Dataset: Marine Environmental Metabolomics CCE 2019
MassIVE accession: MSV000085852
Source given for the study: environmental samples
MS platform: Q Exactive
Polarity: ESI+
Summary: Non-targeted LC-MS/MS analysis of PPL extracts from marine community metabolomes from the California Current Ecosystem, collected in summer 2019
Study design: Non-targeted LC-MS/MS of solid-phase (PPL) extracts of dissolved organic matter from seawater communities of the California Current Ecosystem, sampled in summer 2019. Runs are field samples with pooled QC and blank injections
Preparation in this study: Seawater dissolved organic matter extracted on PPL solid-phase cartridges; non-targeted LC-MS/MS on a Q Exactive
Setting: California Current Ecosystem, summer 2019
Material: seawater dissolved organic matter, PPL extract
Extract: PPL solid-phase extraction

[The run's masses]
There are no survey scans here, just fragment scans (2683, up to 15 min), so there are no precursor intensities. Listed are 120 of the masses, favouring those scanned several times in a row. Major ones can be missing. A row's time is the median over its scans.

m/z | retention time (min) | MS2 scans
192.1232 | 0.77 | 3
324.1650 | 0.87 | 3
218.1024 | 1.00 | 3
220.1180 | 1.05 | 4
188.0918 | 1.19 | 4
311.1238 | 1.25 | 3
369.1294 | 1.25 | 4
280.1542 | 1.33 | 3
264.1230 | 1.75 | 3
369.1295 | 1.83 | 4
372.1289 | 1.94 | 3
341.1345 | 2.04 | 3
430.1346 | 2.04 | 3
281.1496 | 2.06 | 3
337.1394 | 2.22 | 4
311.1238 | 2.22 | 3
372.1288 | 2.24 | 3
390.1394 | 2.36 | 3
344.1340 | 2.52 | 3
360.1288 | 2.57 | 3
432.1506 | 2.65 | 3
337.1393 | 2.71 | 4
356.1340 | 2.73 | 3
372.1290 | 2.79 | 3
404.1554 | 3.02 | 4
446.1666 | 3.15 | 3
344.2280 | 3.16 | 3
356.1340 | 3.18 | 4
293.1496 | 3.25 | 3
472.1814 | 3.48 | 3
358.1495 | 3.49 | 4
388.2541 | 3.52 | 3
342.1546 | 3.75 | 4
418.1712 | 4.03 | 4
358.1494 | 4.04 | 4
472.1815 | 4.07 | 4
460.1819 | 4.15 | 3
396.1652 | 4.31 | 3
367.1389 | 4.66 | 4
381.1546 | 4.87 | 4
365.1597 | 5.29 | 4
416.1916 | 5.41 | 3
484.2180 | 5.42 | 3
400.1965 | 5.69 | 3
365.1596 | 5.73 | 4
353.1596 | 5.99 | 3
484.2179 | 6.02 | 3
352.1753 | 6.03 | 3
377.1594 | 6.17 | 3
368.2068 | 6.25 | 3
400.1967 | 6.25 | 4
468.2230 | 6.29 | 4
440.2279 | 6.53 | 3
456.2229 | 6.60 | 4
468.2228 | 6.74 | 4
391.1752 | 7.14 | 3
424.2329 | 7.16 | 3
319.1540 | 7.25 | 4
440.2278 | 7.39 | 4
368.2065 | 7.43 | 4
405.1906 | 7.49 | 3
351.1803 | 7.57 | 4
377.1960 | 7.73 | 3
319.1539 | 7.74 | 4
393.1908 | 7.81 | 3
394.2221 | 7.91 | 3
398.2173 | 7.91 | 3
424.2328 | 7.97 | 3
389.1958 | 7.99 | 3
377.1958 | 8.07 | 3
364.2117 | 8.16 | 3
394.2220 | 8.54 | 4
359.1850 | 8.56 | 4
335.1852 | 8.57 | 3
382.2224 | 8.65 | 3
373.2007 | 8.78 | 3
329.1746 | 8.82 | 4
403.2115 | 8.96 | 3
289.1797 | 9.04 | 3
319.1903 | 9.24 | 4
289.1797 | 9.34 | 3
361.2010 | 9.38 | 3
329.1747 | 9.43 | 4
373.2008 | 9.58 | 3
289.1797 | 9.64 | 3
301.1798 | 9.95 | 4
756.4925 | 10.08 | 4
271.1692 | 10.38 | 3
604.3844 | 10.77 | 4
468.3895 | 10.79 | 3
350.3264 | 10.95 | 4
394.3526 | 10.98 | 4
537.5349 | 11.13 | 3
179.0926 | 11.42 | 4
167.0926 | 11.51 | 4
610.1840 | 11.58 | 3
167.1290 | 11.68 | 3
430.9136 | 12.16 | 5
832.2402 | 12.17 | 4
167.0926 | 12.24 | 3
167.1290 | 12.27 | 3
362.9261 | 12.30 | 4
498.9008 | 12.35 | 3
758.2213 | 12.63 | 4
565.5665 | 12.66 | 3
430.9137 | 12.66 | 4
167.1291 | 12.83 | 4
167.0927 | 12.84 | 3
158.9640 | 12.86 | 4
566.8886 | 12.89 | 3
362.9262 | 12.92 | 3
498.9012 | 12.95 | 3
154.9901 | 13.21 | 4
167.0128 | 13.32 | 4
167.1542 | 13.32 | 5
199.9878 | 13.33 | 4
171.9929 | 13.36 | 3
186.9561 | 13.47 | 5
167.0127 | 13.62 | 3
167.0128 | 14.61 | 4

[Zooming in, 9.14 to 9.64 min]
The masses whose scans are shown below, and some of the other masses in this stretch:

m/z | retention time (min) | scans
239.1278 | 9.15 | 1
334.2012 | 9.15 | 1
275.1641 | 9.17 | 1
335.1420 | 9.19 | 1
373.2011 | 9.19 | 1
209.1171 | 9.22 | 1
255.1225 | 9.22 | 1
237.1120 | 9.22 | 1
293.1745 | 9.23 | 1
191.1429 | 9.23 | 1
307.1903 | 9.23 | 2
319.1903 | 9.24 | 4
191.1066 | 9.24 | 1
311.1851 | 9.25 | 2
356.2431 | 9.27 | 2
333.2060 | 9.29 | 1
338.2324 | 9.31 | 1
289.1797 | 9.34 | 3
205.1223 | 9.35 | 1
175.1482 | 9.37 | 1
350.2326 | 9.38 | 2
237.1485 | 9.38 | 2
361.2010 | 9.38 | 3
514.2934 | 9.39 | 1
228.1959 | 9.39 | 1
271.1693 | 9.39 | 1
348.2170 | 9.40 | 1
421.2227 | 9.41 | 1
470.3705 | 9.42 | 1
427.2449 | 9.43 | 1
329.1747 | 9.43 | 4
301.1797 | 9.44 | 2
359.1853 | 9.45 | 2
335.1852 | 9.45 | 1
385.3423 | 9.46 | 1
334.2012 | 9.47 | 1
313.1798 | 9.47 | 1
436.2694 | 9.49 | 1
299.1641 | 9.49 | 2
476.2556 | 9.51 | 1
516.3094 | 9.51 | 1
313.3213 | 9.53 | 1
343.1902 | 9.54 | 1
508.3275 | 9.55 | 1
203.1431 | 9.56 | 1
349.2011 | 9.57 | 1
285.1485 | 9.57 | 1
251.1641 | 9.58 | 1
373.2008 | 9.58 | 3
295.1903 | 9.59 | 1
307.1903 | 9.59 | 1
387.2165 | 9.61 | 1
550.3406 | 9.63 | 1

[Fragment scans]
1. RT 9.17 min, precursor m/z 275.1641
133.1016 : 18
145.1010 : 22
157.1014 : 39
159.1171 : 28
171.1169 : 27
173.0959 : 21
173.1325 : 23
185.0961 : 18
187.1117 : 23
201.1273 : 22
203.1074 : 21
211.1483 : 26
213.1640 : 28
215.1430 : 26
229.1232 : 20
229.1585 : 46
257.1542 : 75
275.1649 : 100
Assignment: The ion is C17H23O3+. Estimated probability 1.00.
Peak formulas, by exact mass:
  m/z 133.1016 C10H13+
  m/z 159.1171 C12H15+
  m/z 171.1169 C13H15+
  m/z 173.1325 C13H17+
  m/z 185.0961 C13H13O+
  m/z 187.1117 C13H15O+
  m/z 201.1273 C14H17O+
  m/z 203.1074 C13H15O2+
  m/z 211.1483 C16H19+
  m/z 213.1640 C16H21+
  m/z 215.1430 C15H19O+
  m/z 229.1232 C15H17O2+
  m/z 257.1542 C17H21O2+
  m/z 275.1649 precursor

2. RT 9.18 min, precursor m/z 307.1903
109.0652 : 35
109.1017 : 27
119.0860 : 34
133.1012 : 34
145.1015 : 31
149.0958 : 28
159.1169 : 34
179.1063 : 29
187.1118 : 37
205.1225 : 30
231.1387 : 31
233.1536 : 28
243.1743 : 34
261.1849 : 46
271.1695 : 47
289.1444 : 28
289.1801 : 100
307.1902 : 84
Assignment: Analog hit: parthenolide | C=C1C(=O)OC2C1CCC(C)=CCCC1(C)OC21 | [M+H]+ | delta +58.0419 | +C3H6O. Formula C18H26O4, [M+H]+. The scaffold is a hypothesis.
Peak formulas, by exact mass:
  m/z 109.0652 C7H9O+
  m/z 109.1017 C8H13+
  m/z 119.0860 C9H11+
  m/z 133.1012 C10H13+
  m/z 149.0958 C10H13O+
  m/z 159.1169 C12H15+
  m/z 179.1063 C11H15O2+
  m/z 187.1118 C13H15O+
  m/z 205.1225 C13H17O2+
  m/z 231.1387 C15H19O2+
  m/z 233.1536 C15H21O2+
  m/z 243.1743 C17H23O+
  m/z 261.1849 C17H25O2+
  m/z 271.1695 C18H23O2+
  m/z 289.1801 C18H25O3+
  m/z 307.1902 precursor

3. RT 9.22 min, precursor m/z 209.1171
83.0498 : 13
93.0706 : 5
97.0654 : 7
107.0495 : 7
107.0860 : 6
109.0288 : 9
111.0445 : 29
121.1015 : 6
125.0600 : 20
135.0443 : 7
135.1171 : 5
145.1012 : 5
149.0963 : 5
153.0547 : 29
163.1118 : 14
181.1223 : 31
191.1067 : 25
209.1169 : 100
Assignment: The ion is C12H17O3+. Estimated probability 1.00.
Peak formulas, by exact mass:
  m/z 83.0498 C5H7O+
  m/z 93.0706 C7H9+
  m/z 97.0654 C6H9O+
  m/z 107.0495 C7H7O+
  m/z 107.0860 C8H11+
  m/z 109.0288 C6H5O2+
  m/z 111.0445 C6H7O2+
  m/z 121.1015 C9H13+
  m/z 125.0600 C7H9O2+
  m/z 135.0443 C8H7O2+
  m/z 135.1171 C10H15+
  m/z 149.0963 C10H13O+
  m/z 153.0547 C8H9O3+
  m/z 163.1118 C11H15O+
  m/z 181.1223 C11H17O2+
  m/z 191.1067 C12H15O2+
  m/z 209.1169 precursor

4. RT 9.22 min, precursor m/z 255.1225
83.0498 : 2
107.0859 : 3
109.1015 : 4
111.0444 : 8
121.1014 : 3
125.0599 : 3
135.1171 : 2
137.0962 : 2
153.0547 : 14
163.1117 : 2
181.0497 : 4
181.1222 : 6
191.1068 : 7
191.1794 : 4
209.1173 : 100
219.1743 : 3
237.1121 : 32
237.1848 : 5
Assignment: The ion is C13H19O5+. Estimated probability 1.00.
Peak formulas, by exact mass:
  m/z 109.1015 C8H13+
  m/z 111.0444 C6H7O2+
  m/z 153.0547 C8H9O3+
  m/z 181.1222 C11H17O2+
  m/z 191.1068 C12H15O2+
  m/z 209.1173 C12H17O3+
  m/z 237.1121 C13H17O4+

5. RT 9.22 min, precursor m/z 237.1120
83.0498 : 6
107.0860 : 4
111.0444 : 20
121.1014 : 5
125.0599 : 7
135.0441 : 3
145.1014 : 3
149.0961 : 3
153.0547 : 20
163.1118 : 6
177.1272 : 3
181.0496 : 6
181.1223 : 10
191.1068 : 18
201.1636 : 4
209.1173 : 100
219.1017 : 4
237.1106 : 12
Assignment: The ion is C13H17O4+. Estimated probability 0.99.
Peak formulas, by exact mass:
  m/z 83.0498 C5H7O+
  m/z 111.0444 C6H7O2+
  m/z 121.1014 C9H13+
  m/z 125.0599 C7H9O2+
  m/z 153.0547 C8H9O3+
  m/z 163.1118 C11H15O+
  m/z 181.0496 C9H9O4+
  m/z 181.1223 C11H17O2+
  m/z 191.1068 C12H15O2+
  m/z 209.1173 C12H17O3+
  m/z 237.1106 precursor

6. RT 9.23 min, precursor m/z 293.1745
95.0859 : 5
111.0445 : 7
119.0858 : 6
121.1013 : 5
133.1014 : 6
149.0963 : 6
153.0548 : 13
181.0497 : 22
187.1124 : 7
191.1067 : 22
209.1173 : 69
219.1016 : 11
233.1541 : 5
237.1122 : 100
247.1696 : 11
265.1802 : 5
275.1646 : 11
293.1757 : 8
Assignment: The ion is C17H25O4+. Estimated probability 0.99.
Peak formulas, by exact mass:
  m/z 95.0859 C7H11+
  m/z 111.0445 C6H7O2+
  m/z 119.0858 C9H11+
  m/z 121.1013 C9H13+
  m/z 133.1014 C10H13+
  m/z 149.0963 C10H13O+
  m/z 153.0548 C8H9O3+
  m/z 181.0497 C9H9O4+
  m/z 187.1124 C13H15O+
  m/z 191.1067 C12H15O2+
  m/z 209.1173 C12H17O3+
  m/z 219.1016 C13H15O3+
  m/z 233.1541 C15H21O2+
  m/z 237.1122 C13H17O4+
  m/z 247.1696 C16H23O2+
  m/z 265.1802 C16H25O3+
  m/z 275.1646 C17H23O3+
  m/z 293.1757 precursor

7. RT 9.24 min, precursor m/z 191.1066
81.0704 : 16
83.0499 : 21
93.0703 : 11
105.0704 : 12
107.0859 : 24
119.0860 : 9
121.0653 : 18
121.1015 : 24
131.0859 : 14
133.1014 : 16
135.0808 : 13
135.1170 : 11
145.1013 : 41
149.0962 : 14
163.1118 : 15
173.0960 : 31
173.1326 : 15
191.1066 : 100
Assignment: The ion is C12H15O2+. Estimated probability 1.00.
Peak formulas, by exact mass:
  m/z 81.0704 C6H9+
  m/z 83.0499 C5H7O+
  m/z 93.0703 C7H9+
  m/z 105.0704 C8H9+
  m/z 107.0859 C8H11+
  m/z 119.0860 C9H11+
  m/z 121.0653 C8H9O+
  m/z 121.1015 C9H13+
  m/z 131.0859 C10H11+
  m/z 133.1014 C10H13+
  m/z 135.0808 C9H11O+
  m/z 135.1170 C10H15+
  m/z 149.0962 C10H13O+
  m/z 163.1118 C11H15O+
  m/z 191.1066 precursor

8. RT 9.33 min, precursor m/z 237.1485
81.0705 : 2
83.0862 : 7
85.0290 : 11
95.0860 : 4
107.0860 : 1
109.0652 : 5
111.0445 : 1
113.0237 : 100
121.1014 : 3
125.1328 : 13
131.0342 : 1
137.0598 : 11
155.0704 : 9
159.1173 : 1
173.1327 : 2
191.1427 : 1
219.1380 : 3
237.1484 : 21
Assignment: The ion is C14H21O3+. Estimated probability 1.00.
Peak formulas, by exact mass:
  m/z 83.0862 C6H11+
  m/z 85.0290 C4H5O2+
  m/z 95.0860 C7H11+
  m/z 109.0652 C7H9O+
  m/z 113.0237 C5H5O3+
  m/z 125.1328 C9H17+
  m/z 137.0598 C8H9O2+
  m/z 155.0704 C8H11O3+
  m/z 237.1484 precursor

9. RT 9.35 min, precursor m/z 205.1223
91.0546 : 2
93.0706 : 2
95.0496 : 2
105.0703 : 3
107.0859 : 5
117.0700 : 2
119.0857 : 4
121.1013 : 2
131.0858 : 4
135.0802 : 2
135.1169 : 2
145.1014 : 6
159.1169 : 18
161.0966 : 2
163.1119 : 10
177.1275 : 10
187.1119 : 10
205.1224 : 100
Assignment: The ion is C13H17O2+. Estimated probability 1.00.
Peak formulas, by exact mass:
  m/z 91.0546 C7H7+
  m/z 93.0706 C7H9+
  m/z 95.0496 C6H7O+
  m/z 105.0703 C8H9+
  m/z 107.0859 C8H11+
  m/z 117.0700 C9H9+
  m/z 119.0857 C9H11+
  m/z 121.1013 C9H13+
  m/z 131.0858 C10H11+
  m/z 135.0802 C9H11O+
  m/z 135.1169 C10H15+
  m/z 159.1169 C12H15+
  m/z 161.0966 C11H13O+
  m/z 163.1119 C11H15O+
  m/z 177.1275 C12H17O+
  m/z 187.1119 C13H15O+
  m/z 205.1224 precursor

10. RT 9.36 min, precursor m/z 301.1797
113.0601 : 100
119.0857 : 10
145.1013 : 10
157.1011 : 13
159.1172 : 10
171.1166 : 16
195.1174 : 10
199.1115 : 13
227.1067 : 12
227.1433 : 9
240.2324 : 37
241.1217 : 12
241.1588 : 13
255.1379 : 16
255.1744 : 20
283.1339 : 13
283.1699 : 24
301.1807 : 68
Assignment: The ion is C19H25O3+. Estimated probability 1.00.
Peak formulas, by exact mass:
  m/z 113.0601 C6H9O2+
  m/z 119.0857 C9H11+
  m/z 159.1172 C12H15+
  m/z 171.1166 C13H15+
  m/z 195.1174 C15H15+
  m/z 199.1115 C14H15O+
  m/z 227.1067 C15H15O2+
  m/z 227.1433 C16H19O+
  m/z 241.1588 C17H21O+
  m/z 255.1744 C18H23O+
  m/z 283.1699 C19H23O2+
  m/z 301.1807 precursor

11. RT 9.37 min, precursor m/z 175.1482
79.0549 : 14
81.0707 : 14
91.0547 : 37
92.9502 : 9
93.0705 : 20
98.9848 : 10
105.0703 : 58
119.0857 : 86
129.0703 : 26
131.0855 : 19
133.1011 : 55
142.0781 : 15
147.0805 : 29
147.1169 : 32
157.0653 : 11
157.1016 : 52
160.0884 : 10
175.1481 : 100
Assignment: The ion is C13H19+. May be an in-source fragment. Estimated probability 0.99.
Peak formulas, by exact mass:
  m/z 79.0549 C6H7+
  m/z 81.0707 C6H9+
  m/z 91.0547 C7H7+
  m/z 93.0705 C7H9+
  m/z 105.0703 C8H9+
  m/z 119.0857 C9H11+
  m/z 131.0855 C10H11+
  m/z 133.1011 C10H13+
  m/z 147.1169 C11H15+
  m/z 175.1481 precursor

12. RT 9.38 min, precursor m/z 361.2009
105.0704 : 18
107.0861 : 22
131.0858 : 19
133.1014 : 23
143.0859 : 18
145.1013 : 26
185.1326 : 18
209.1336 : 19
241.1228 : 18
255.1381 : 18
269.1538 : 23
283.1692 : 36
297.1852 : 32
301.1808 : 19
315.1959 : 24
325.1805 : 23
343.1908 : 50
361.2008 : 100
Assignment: The ion is C21H29O5+. Estimated probability 1.00.
Peak formulas, by exact mass:
  m/z 105.0704 C8H9+
  m/z 107.0861 C8H11+
  m/z 131.0858 C10H11+
  m/z 133.1014 C10H13+
  m/z 143.0859 C11H11+
  m/z 185.1326 C14H17+
  m/z 209.1336 C16H17+
  m/z 241.1228 C16H17O2+
  m/z 255.1381 C17H19O2+
  m/z 269.1538 C18H21O2+
  m/z 283.1692 C19H23O2+
  m/z 297.1852 C20H25O2+
  m/z 301.1808 C19H25O3+
  m/z 315.1959 C20H27O3+
  m/z 325.1805 C21H25O3+
  m/z 343.1908 C21H27O4+
  m/z 361.2008 precursor

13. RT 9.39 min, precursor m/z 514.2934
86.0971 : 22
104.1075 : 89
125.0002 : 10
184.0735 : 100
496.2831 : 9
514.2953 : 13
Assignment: [M+H]+ of LPC 18:5, C26H44NO7P (rule-based lipid annotation).
Peak formulas, by exact mass:
  m/z 86.0971 C5H12N+
  m/z 104.1075 C5H14NO+
  m/z 125.0002 C2H6O4P+
  m/z 184.0735 C5H15NO4P+
  m/z 496.2831 C26H43NO6P+
  m/z 514.2953 precursor

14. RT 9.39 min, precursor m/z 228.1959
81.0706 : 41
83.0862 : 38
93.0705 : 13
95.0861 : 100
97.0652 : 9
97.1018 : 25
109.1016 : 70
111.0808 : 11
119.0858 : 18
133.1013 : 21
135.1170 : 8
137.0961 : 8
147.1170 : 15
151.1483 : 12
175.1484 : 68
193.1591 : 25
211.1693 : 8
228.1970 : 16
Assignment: The ion is C13H26NO2+. Estimated probability 1.00.
Peak formulas, by exact mass:
  m/z 81.0706 C6H9+
  m/z 83.0862 C6H11+
  m/z 93.0705 C7H9+
  m/z 95.0861 C7H11+
  m/z 97.0652 C6H9O+
  m/z 97.1018 C7H13+
  m/z 109.1016 C8H13+
  m/z 111.0808 C7H11O+
  m/z 119.0858 C9H11+
  m/z 133.1013 C10H13+
  m/z 135.1170 C10H15+
  m/z 147.1170 C11H15+
  m/z 151.1483 C11H19+
  m/z 175.1484 C13H19+
  m/z 193.1591 C13H21O+
  m/z 211.1693 C13H23O2+
  m/z 228.1970 precursor

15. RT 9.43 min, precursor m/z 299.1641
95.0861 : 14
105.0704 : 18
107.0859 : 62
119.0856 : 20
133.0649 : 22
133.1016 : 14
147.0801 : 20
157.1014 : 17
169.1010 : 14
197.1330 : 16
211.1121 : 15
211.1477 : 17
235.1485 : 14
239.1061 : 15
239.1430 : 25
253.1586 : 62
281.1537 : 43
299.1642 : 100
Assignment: The ion is C19H23O3+. Estimated probability 1.00.
Peak formulas, by exact mass:
  m/z 95.0861 C7H11+
  m/z 105.0704 C8H9+
  m/z 107.0859 C8H11+
  m/z 119.0856 C9H11+
  m/z 133.0649 C9H9O+
  m/z 133.1016 C10H13+
  m/z 147.0801 C10H11O+
  m/z 169.1010 C13H13+
  m/z 197.1330 C15H17+
  m/z 211.1121 C15H15O+
  m/z 235.1485 C18H19+
  m/z 239.1430 C17H19O+
  m/z 281.1537 C19H21O2+
  m/z 299.1642 precursor

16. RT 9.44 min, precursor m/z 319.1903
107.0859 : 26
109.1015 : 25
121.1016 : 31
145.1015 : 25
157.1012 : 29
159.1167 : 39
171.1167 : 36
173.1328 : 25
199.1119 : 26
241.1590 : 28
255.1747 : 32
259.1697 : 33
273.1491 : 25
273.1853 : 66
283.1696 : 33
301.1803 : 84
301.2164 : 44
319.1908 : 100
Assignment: The ion is C19H27O4+. Estimated probability 1.00.
Peak formulas, by exact mass:
  m/z 107.0859 C8H11+
  m/z 109.1015 C8H13+
  m/z 121.1016 C9H13+
  m/z 159.1167 C12H15+
  m/z 171.1167 C13H15+
  m/z 173.1328 C13H17+
  m/z 199.1119 C14H15O+
  m/z 241.1590 C17H21O+
  m/z 255.1747 C18H23O+
  m/z 259.1697 C17H23O2+
  m/z 273.1491 C17H21O3+
  m/z 273.1853 C18H25O2+
  m/z 283.1696 C19H23O2+
  m/z 301.1803 C19H25O3+
  m/z 319.1908 precursor

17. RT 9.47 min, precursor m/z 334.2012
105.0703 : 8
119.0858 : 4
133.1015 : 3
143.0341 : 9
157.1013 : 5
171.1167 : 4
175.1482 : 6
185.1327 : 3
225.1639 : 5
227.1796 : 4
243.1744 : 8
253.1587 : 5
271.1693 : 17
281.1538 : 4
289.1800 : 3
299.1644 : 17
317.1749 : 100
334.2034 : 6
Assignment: Ion C19H28NO4+, likely [M+NH4]+ of C19H24O4; structure open. Estimated probability 0.99.
Peak formulas, by exact mass:
  m/z 105.0703 C8H9+
  m/z 143.0341 C6H7O4+
  m/z 175.1482 C13H19+
  m/z 225.1639 C17H21+
  m/z 227.1796 C17H23+
  m/z 243.1744 C17H23O+
  m/z 253.1587 C18H21O+
  m/z 271.1693 C18H23O2+
  m/z 281.1538 C19H21O2+
  m/z 299.1644 C19H23O3+
  m/z 317.1749 C19H25O4+
  m/z 334.2034 precursor

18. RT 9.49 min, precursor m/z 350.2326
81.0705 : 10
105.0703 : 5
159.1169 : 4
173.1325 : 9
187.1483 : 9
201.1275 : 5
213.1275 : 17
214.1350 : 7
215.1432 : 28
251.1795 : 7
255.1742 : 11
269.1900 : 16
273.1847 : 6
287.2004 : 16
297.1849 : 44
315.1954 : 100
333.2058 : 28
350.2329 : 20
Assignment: Ion C20H32NO4+, likely [M+NH4]+ of C20H28O4; structure open. Estimated probability 0.99.
Peak formulas, by exact mass:
  m/z 81.0705 C6H9+
  m/z 105.0703 C8H9+
  m/z 159.1169 C12H15+
  m/z 173.1325 C13H17+
  m/z 187.1483 C14H19+
  m/z 201.1275 C14H17O+
  m/z 215.1432 C15H19O+
  m/z 251.1795 C19H23+
  m/z 269.1900 C19H25O+
  m/z 297.1849 C20H25O2+
  m/z 315.1954 C20H27O3+
  m/z 350.2329 precursor

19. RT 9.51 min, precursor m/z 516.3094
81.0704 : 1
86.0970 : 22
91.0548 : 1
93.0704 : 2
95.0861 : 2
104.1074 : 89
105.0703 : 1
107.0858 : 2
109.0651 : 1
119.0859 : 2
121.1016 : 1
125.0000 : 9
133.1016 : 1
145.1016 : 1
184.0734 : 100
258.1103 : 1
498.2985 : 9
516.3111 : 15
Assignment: Fragments are those of a lysophosphatidylcholine. Mass fits LPC 18:4, C26H46NO7P, as [M+H]+. The chain is known only by its carbons and double bonds.
Peak formulas, by exact mass:
  m/z 86.0970 C5H12N+
  m/z 104.1074 C5H14NO+
  m/z 125.0000 C2H6O4P+
  m/z 184.0734 C5H15NO4P+
  m/z 498.2985 C26H45NO6P+
  m/z 516.3111 precursor

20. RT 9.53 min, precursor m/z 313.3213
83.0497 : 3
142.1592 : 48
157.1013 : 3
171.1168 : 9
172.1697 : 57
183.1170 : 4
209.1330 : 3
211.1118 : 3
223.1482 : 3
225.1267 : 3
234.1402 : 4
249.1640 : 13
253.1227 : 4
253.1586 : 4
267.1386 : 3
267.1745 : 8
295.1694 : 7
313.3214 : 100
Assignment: Ion C19H41N2O+, likely [M+H]+ of C19H40N2O; structure open. Estimated probability 0.97. Likely class: Carboxylic acids and derivatives.
Peak formulas, by exact mass:
  m/z 83.0497 C5H7O+
  m/z 142.1592 C9H20N+
  m/z 172.1697 C10H22NO+
  m/z 313.3214 precursor

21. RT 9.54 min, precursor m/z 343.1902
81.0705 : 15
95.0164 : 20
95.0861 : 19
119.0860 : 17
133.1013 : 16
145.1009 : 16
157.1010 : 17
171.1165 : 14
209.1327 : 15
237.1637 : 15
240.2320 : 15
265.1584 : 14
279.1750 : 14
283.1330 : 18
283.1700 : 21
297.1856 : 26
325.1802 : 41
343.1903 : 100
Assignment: The ion is C21H27O4+. Estimated probability 1.00.
Peak formulas, by exact mass:
  m/z 81.0705 C6H9+
  m/z 95.0861 C7H11+
  m/z 119.0860 C9H11+
  m/z 133.1013 C10H13+
  m/z 171.1165 C13H15+
  m/z 209.1327 C16H17+
  m/z 237.1637 C18H21+
  m/z 279.1750 C20H23O+
  m/z 283.1330 C18H19O3+
  m/z 283.1700 C19H23O2+
  m/z 297.1856 C20H25O2+
  m/z 325.1802 C21H25O3+
  m/z 343.1903 precursor

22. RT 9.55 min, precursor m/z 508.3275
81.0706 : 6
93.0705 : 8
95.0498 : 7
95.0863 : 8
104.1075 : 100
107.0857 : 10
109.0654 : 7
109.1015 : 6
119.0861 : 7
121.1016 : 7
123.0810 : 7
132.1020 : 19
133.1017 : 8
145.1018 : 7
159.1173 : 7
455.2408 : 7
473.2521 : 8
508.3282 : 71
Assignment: The ion is C28H46NO7+. Estimated probability 0.91.
Peak formulas, by exact mass:
  m/z 81.0706 C6H9+
  m/z 93.0705 C7H9+
  m/z 95.0498 C6H7O+
  m/z 95.0863 C7H11+
  m/z 104.1075 C5H14NO+
  m/z 107.0857 C8H11+
  m/z 109.0654 C7H9O+
  m/z 109.1015 C8H13+
  m/z 119.0861 C9H11+
  m/z 121.1016 C9H13+
  m/z 123.0810 C8H11O+
  m/z 132.1020 C6H14NO2+
  m/z 133.1017 C10H13+
  m/z 159.1173 C12H15+
  m/z 508.3282 precursor

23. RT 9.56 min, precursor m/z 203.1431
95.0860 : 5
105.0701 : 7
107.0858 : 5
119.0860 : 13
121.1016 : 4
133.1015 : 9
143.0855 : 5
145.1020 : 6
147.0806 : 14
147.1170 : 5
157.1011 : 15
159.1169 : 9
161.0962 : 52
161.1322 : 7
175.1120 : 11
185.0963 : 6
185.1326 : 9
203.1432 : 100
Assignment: The ion is C14H19O+. Estimated probability 1.00.
Peak formulas, by exact mass:
  m/z 95.0860 C7H11+
  m/z 105.0701 C8H9+
  m/z 107.0858 C8H11+
  m/z 119.0860 C9H11+
  m/z 121.1016 C9H13+
  m/z 133.1015 C10H13+
  m/z 143.0855 C11H11+
  m/z 147.0806 C10H11O+
  m/z 147.1170 C11H15+
  m/z 159.1169 C12H15+
  m/z 161.0962 C11H13O+
  m/z 161.1322 C12H17+
  m/z 175.1120 C12H15O+
  m/z 185.1326 C14H17+
  m/z 203.1432 precursor

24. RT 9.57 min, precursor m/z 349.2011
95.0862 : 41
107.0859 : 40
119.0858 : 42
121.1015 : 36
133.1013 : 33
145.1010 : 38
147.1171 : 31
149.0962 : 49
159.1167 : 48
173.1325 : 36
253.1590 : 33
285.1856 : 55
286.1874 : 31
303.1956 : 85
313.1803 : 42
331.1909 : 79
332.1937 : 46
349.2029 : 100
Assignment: Ion C20H29O5+, likely [M+H]+ of C20H28O5; structure open. Estimated probability 0.84.
Peak formulas, by exact mass:
  m/z 95.0862 C7H11+
  m/z 107.0859 C8H11+
  m/z 119.0858 C9H11+
  m/z 121.1015 C9H13+
  m/z 133.1013 C10H13+
  m/z 147.1171 C11H15+
  m/z 149.0962 C10H13O+
  m/z 159.1167 C12H15+
  m/z 173.1325 C13H17+
  m/z 253.1590 C18H21O+
  m/z 285.1856 C19H25O2+
  m/z 303.1956 C19H27O3+
  m/z 313.1803 C20H25O3+
  m/z 331.1909 C20H27O4+
  m/z 349.2029 precursor

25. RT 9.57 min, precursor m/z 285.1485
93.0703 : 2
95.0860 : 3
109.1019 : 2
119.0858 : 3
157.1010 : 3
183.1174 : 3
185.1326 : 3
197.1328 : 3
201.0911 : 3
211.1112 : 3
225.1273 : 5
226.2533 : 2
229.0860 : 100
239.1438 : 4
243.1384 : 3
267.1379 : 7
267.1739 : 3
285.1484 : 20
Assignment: The ion is C18H21O3+. Estimated probability 1.00.
Peak formulas, by exact mass:
  m/z 225.1273 C16H17O+
  m/z 229.0860 C14H13O3+
  m/z 267.1379 C18H19O2+
  m/z 285.1484 precursor

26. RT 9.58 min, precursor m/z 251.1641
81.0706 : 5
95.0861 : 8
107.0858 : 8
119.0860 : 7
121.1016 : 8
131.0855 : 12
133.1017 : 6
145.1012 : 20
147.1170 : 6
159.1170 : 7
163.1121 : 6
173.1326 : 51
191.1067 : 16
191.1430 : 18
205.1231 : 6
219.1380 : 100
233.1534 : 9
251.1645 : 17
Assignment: Ion C15H23O3+, likely [M+H]+ of C15H22O3; structure open. Estimated probability 0.95.
Peak formulas, by exact mass:
  m/z 81.0706 C6H9+
  m/z 95.0861 C7H11+
  m/z 107.0858 C8H11+
  m/z 119.0860 C9H11+
  m/z 121.1016 C9H13+
  m/z 131.0855 C10H11+
  m/z 133.1017 C10H13+
  m/z 147.1170 C11H15+
  m/z 159.1170 C12H15+
  m/z 163.1121 C11H15O+
  m/z 173.1326 C13H17+
  m/z 191.1067 C12H15O2+
  m/z 191.1430 C13H19O+
  m/z 205.1231 C13H17O2+
  m/z 219.1380 C14H19O2+
  m/z 251.1645 precursor

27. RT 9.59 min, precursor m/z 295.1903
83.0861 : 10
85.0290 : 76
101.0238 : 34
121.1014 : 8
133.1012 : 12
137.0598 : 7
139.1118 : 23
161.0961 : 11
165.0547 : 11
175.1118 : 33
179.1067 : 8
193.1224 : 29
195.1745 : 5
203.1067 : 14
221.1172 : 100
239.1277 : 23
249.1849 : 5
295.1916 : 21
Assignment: Ion C17H27O4+, likely [M+H]+ of C17H26O4; structure open. Estimated probability 0.87.
Peak formulas, by exact mass:
  m/z 83.0861 C6H11+
  m/z 85.0290 C4H5O2+
  m/z 101.0238 C4H5O3+
  m/z 121.1014 C9H13+
  m/z 133.1012 C10H13+
  m/z 137.0598 C8H9O2+
  m/z 139.1118 C9H15O+
  m/z 161.0961 C11H13O+
  m/z 165.0547 C9H9O3+
  m/z 175.1118 C12H15O+
  m/z 179.1067 C11H15O2+
  m/z 193.1224 C12H17O2+
  m/z 195.1745 C13H23O+
  m/z 221.1172 C13H17O3+
  m/z 239.1277 C13H19O4+
  m/z 249.1849 C16H25O2+
  m/z 295.1916 precursor

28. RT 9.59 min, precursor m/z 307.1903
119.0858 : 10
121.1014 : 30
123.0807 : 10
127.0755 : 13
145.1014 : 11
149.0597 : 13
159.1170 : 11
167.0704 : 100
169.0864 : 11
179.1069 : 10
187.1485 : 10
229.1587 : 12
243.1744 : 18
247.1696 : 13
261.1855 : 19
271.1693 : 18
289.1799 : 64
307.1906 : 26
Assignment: The ion is C18H27O4+. Estimated probability 1.00.
Peak formulas, by exact mass:
  m/z 119.0858 C9H11+
  m/z 121.1014 C9H13+
  m/z 123.0807 C8H11O+
  m/z 127.0755 C7H11O2+
  m/z 149.0597 C9H9O2+
  m/z 159.1170 C12H15+
  m/z 167.0704 C9H11O3+
  m/z 169.0864 C9H13O3+
  m/z 179.1069 C11H15O2+
  m/z 187.1485 C14H19+
  m/z 229.1587 C16H21O+
  m/z 243.1744 C17H23O+
  m/z 247.1696 C16H23O2+
  m/z 261.1855 C17H25O2+
  m/z 271.1693 C18H23O2+
  m/z 289.1799 C18H25O3+
  m/z 307.1906 precursor

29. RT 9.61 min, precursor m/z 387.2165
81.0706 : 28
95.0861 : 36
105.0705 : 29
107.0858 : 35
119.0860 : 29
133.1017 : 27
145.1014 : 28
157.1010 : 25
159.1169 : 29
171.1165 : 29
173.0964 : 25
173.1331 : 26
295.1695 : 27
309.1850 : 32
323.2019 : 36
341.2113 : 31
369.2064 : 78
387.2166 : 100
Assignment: The ion is C23H31O5+. Estimated probability 1.00.
Peak formulas, by exact mass:
  m/z 81.0706 C6H9+
  m/z 95.0861 C7H11+
  m/z 105.0705 C8H9+
  m/z 107.0858 C8H11+
  m/z 119.0860 C9H11+
  m/z 133.1017 C10H13+
  m/z 159.1169 C12H15+
  m/z 171.1165 C13H15+
  m/z 173.1331 C13H17+
  m/z 295.1695 C20H23O2+
  m/z 309.1850 C21H25O2+
  m/z 323.2019 C22H27O2+
  m/z 341.2113 C22H29O3+
  m/z 369.2064 C23H29O4+
  m/z 387.2166 precursor

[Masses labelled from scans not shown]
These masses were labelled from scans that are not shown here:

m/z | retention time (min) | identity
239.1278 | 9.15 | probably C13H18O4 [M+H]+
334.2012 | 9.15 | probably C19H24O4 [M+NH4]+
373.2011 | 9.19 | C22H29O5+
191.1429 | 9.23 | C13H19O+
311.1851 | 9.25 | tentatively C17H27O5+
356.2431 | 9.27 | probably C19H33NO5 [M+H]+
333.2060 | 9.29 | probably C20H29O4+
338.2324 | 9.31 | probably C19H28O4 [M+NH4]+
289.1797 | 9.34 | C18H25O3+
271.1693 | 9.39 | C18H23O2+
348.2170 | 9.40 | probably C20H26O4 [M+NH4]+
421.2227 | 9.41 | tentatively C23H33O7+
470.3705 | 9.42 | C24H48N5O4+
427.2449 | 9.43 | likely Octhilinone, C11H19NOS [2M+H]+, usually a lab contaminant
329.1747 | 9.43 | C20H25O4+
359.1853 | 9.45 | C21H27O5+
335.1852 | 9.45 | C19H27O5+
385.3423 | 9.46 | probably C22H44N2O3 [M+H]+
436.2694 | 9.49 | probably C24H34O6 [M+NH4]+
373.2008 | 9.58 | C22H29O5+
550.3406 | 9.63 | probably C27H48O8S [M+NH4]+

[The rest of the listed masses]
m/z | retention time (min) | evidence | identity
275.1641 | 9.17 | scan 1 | C17H23O3+
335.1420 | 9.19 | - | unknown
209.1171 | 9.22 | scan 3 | C12H17O3+
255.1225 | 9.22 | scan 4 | C13H19O5+
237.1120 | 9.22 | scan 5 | C13H17O4+
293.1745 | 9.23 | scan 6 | C17H25O4+
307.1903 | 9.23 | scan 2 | probably C18H26O4 [M+H]+
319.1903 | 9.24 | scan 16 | C19H27O4+
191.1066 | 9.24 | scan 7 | C12H15O2+
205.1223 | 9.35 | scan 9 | C13H17O2+
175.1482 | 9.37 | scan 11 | C13H19+
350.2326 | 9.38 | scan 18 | probably C20H28O4 [M+NH4]+
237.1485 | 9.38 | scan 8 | C14H21O3+
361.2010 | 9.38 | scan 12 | C21H29O5+
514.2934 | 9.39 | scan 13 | LPC 18:5, C26H44NO7P [M+H]+
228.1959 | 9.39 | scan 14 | C13H26NO2+
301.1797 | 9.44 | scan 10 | C19H25O3+
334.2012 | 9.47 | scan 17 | probably C19H24O4 [M+NH4]+
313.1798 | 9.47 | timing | probably [M+H-H2O]+ of the molecule that gives 348.2170 (C20H26O4)
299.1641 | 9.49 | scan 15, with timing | probably [M+H-H2O]+ of the molecule that gives 334.2012 (C19H24O4)
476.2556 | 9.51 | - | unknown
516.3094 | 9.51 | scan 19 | LPC 18:4, C26H46NO7P [M+H]+
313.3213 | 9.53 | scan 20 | probably C19H40N2O [M+H]+
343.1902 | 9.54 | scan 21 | C21H27O4+
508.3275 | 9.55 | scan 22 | C28H46NO7+
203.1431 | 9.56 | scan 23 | C14H19O+
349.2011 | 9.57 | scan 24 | probably C20H28O5 [M+H]+
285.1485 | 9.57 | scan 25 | C18H21O3+
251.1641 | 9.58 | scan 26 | probably C15H22O3 [M+H]+
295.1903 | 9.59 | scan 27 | probably C17H26O4 [M+H]+
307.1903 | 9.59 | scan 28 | C18H27O4+
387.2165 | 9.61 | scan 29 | C23H31O5+

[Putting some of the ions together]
- At 9.40 min, 2 masses probably come from one molecule, C20H26O4: 348.2170 [M+NH4]+ and 313.1798 [M+H-H2O]+.
- At 9.47 min, 2 masses probably come from one molecule, C19H24O4: 334.2012 [M+NH4]+ and 299.1641 [M+H-H2O]+.